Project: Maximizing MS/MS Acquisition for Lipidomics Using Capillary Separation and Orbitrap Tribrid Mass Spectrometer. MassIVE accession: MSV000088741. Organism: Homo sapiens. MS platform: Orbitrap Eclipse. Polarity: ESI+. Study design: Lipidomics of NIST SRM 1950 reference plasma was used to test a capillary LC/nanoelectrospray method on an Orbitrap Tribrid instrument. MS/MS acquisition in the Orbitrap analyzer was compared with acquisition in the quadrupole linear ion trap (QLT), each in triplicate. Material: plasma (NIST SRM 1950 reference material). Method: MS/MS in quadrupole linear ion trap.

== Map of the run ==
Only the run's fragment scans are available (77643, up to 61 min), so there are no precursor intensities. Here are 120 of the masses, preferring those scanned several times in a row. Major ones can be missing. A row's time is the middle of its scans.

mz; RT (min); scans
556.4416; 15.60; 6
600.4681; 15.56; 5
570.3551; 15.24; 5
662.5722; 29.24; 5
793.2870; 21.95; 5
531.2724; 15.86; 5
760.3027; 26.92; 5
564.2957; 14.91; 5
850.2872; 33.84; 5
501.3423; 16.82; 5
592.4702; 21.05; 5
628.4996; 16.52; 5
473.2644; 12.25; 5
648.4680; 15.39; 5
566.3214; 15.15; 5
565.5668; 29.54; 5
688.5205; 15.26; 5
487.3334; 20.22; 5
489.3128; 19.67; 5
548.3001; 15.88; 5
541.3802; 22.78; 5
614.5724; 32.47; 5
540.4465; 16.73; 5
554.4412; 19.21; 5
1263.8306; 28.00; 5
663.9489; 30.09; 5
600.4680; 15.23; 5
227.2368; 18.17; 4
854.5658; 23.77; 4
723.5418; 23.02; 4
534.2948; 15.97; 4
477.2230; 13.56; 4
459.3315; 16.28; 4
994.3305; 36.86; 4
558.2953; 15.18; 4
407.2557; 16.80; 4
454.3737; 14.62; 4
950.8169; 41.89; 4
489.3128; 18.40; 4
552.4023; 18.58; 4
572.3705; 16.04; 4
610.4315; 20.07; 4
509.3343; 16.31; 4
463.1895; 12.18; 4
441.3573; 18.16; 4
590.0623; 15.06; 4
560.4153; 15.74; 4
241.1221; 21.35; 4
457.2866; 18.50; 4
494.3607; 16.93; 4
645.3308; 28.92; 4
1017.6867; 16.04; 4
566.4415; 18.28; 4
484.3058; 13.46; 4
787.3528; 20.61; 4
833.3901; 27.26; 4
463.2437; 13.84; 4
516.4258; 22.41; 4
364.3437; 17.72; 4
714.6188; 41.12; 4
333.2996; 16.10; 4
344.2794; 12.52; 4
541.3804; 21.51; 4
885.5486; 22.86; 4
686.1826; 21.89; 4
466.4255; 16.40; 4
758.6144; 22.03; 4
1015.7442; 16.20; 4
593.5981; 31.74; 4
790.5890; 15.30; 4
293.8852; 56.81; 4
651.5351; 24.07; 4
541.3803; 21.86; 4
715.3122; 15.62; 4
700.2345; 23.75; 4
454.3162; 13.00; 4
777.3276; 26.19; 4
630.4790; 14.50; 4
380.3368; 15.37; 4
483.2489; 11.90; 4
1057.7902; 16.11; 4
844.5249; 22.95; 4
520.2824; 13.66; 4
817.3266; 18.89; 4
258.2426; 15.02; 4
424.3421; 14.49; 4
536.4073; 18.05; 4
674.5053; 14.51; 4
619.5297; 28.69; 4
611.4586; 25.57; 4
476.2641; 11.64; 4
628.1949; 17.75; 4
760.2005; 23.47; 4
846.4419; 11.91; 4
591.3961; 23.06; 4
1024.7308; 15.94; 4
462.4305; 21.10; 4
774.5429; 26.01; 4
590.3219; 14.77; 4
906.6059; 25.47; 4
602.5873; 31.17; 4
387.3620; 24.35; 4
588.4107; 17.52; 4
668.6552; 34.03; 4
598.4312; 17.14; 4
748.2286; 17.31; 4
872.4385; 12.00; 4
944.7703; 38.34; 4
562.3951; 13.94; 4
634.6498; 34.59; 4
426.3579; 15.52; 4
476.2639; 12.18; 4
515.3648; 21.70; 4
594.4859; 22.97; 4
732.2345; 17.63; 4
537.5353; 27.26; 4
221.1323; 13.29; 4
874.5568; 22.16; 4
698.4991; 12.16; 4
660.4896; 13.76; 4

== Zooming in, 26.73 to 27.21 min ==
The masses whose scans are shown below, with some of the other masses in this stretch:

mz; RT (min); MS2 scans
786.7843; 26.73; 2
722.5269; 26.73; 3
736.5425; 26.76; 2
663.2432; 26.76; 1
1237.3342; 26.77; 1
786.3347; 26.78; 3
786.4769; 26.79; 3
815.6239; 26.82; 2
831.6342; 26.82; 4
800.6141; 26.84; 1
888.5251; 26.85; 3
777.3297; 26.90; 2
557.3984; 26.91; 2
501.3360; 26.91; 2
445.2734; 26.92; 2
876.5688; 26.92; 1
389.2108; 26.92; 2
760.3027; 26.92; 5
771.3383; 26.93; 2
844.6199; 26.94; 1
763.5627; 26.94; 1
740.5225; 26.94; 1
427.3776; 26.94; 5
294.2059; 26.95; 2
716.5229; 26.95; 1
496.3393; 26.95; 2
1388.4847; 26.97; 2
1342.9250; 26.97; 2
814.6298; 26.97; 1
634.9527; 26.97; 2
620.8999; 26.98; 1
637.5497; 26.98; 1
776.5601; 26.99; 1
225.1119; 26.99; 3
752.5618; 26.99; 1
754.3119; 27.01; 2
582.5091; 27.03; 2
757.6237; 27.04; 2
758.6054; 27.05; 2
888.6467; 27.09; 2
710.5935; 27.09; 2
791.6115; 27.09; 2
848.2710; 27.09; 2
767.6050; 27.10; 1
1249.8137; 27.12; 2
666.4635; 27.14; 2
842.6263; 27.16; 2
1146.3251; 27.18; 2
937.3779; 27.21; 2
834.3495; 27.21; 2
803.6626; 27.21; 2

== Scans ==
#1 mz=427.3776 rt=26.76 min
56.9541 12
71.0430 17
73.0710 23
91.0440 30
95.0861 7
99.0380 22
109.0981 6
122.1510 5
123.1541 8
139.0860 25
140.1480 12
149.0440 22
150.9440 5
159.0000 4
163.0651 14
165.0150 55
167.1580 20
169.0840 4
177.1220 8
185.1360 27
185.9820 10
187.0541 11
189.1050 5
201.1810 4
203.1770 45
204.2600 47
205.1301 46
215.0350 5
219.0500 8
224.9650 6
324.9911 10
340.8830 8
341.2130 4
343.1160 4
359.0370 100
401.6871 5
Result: Tentative composition C26H51O4+. A better scan would help confirm this. Much of the strong signal is not assigned to this ion.

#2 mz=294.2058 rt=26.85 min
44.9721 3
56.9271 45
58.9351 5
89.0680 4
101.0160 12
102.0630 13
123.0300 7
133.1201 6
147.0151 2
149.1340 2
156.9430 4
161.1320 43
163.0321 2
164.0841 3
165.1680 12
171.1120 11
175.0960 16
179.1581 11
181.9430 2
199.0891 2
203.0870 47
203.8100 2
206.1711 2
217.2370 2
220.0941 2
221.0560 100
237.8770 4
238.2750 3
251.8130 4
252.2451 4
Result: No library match. No formula scored well.

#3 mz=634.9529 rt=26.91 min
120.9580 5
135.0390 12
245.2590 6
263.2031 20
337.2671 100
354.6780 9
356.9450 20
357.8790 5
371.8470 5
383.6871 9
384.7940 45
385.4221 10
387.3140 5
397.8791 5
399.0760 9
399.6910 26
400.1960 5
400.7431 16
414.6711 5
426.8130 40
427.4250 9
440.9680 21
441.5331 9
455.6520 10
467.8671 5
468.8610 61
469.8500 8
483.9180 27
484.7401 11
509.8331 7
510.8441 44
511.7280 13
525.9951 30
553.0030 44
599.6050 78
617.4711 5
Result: Reads as inorganic or metal-containing ion.

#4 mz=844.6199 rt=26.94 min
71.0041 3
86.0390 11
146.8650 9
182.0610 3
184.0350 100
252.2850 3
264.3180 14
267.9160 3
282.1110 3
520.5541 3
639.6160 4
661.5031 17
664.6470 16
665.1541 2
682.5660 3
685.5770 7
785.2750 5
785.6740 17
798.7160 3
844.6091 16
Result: Tentative composition C48H88NNaO7P+. This ion alone may not settle the call.

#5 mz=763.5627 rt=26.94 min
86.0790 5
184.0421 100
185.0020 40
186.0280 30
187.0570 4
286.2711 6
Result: Tentative composition C45H80O7P+. This ion alone may not settle the call.

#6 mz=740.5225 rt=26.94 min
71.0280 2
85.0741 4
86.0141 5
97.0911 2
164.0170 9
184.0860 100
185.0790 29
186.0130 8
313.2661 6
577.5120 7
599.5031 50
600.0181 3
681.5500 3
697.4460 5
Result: Level 3: PE 36:4 | C41H74NO8P | [M+H]+.
Peak assignments: 599.5031 C39H67O4+

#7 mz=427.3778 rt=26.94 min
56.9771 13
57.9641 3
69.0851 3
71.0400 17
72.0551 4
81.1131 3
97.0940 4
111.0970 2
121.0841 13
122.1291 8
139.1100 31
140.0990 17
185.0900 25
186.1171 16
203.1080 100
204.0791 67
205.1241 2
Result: Composition C26H51O4+; not identified further. A better scan would help confirm this.

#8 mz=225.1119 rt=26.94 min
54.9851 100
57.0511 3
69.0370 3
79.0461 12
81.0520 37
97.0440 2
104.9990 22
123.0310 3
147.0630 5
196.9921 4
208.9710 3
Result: Composition C12H17O4+; not identified further. A better scan would help confirm this. Much of the strong signal is not assigned to this ion.

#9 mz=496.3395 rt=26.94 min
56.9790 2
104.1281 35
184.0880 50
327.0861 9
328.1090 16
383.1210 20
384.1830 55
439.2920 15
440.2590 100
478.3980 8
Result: Tentative composition C24H51NO7P+. Much of the strong signal is not assigned to this ion.

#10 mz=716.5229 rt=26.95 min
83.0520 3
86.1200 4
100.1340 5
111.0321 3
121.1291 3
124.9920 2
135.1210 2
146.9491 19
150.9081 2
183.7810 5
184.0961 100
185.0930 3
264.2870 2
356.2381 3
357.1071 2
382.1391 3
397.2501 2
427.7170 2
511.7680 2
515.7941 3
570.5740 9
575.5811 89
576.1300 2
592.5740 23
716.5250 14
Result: Tentative composition C39H75NO8P+.

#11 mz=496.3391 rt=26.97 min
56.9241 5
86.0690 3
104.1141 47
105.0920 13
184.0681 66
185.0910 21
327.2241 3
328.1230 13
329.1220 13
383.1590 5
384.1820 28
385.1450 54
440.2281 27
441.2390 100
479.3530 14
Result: Composition C24H51NO7P+; not identified further. A better scan would help confirm this. Much of the strong signal is not assigned to this ion.

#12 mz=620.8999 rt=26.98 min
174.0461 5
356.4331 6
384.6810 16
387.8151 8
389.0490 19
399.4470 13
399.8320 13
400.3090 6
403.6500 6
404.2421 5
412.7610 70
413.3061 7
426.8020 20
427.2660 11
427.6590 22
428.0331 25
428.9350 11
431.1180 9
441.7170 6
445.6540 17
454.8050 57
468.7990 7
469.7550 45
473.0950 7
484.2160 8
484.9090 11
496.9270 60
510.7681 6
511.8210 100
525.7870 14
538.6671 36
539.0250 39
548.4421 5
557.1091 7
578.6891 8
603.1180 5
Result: Reads as inorganic or metal-containing ion.

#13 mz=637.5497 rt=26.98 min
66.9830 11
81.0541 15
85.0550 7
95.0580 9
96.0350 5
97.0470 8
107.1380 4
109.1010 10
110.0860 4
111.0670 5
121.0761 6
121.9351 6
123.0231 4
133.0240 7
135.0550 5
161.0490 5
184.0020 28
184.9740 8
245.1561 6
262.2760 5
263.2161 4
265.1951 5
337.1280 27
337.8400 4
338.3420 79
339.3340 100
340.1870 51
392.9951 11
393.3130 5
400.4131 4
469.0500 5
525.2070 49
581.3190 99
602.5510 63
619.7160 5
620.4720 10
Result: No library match. No formula scored well.

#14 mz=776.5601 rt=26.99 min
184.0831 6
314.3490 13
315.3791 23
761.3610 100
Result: Tentative composition C45H79NO7P+. A better scan would help confirm this. Much of the strong signal is not assigned to this ion.

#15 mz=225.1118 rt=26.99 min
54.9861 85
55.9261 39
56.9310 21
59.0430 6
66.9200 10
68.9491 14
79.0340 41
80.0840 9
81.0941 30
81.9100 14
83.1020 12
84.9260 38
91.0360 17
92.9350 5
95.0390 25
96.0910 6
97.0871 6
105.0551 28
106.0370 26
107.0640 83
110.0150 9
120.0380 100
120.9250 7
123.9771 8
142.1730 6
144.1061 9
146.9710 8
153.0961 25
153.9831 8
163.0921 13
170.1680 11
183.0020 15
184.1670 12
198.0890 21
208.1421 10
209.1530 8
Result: Tentative composition C12H17O4+. A better scan would help confirm this. Much of the strong signal is not assigned to this ion.

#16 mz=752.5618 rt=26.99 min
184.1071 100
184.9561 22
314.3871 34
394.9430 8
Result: Tentative composition C43H79NO7P+. A better scan would help confirm this. Much of the strong signal is not assigned to this ion.

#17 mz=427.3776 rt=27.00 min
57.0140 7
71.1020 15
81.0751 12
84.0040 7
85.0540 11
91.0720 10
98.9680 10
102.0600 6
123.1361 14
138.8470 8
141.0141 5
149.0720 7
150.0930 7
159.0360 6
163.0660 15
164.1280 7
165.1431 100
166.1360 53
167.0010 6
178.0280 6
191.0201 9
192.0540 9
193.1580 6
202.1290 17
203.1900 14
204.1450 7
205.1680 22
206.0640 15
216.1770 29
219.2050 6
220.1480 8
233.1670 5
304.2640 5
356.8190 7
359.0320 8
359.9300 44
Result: Composition C26H51O4+; not identified further. A better scan would help confirm this. Much of the strong signal is not assigned to this ion.

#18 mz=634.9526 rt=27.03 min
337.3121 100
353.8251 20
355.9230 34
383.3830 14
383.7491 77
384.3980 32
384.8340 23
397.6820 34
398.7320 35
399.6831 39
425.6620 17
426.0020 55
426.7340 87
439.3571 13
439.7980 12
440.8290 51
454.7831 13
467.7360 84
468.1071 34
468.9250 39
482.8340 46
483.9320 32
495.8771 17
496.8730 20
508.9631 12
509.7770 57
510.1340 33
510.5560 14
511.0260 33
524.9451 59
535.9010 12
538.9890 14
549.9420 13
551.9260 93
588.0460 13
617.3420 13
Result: Reads as inorganic or metal-containing ion.

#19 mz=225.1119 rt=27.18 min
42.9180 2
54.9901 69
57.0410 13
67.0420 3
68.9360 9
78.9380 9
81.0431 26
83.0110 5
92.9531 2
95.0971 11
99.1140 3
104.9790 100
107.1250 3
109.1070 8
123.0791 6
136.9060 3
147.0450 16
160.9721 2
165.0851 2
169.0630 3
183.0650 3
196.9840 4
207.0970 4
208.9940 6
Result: Composition C12H17O4+; not identified further. A better scan would help confirm this.

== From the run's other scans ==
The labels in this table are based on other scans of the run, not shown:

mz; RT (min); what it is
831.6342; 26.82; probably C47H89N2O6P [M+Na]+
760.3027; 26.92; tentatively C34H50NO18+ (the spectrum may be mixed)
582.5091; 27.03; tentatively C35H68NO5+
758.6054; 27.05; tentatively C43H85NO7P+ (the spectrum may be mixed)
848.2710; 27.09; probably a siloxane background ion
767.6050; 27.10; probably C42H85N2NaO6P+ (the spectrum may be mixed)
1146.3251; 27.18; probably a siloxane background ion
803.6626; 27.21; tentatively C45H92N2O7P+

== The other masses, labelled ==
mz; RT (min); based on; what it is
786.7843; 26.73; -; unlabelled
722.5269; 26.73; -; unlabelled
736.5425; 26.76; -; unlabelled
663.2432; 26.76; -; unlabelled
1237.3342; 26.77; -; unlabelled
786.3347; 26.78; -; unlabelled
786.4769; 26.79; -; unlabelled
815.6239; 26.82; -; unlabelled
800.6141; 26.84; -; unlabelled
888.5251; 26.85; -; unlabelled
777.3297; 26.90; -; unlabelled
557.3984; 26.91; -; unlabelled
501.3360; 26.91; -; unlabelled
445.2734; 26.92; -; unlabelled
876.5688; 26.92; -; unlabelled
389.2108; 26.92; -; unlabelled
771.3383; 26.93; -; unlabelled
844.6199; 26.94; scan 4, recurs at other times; tentatively C48H88NNaO7P+ (perhaps background, or a peak's tail)
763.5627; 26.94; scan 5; tentatively C45H80O7P+
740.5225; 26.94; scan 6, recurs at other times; PE 36:4, C41H74NO8P [M+H]+ (perhaps background, or a peak's tail)
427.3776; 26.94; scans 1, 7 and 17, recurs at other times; tentatively C26H51O4+ (the spectrum may be mixed) (perhaps background, or a peak's tail)
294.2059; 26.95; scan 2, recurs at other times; unlabelled (perhaps background, or a peak's tail)
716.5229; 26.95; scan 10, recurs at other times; tentatively C39H75NO8P+ (perhaps background, or a peak's tail)
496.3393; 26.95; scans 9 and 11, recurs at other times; tentatively C24H51NO7P+ (the spectrum may be mixed) (perhaps background, or a peak's tail)
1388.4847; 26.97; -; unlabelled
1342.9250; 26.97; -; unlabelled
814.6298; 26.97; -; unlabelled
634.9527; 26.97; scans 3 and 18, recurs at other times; probably an inorganic or metal-containing ion (perhaps background, or a peak's tail)
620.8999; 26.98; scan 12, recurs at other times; probably an inorganic or metal-containing ion (perhaps background, or a peak's tail)
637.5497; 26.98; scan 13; unlabelled
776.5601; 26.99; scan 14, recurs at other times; tentatively C45H79NO7P+ (the spectrum may be mixed) (perhaps background, or a peak's tail)
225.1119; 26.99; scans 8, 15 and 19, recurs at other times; probably C12H17O4+ (the spectrum may be mixed) (perhaps background, or a peak's tail)
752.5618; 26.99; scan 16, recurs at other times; tentatively C43H79NO7P+ (the spectrum may be mixed) (perhaps background, or a peak's tail)
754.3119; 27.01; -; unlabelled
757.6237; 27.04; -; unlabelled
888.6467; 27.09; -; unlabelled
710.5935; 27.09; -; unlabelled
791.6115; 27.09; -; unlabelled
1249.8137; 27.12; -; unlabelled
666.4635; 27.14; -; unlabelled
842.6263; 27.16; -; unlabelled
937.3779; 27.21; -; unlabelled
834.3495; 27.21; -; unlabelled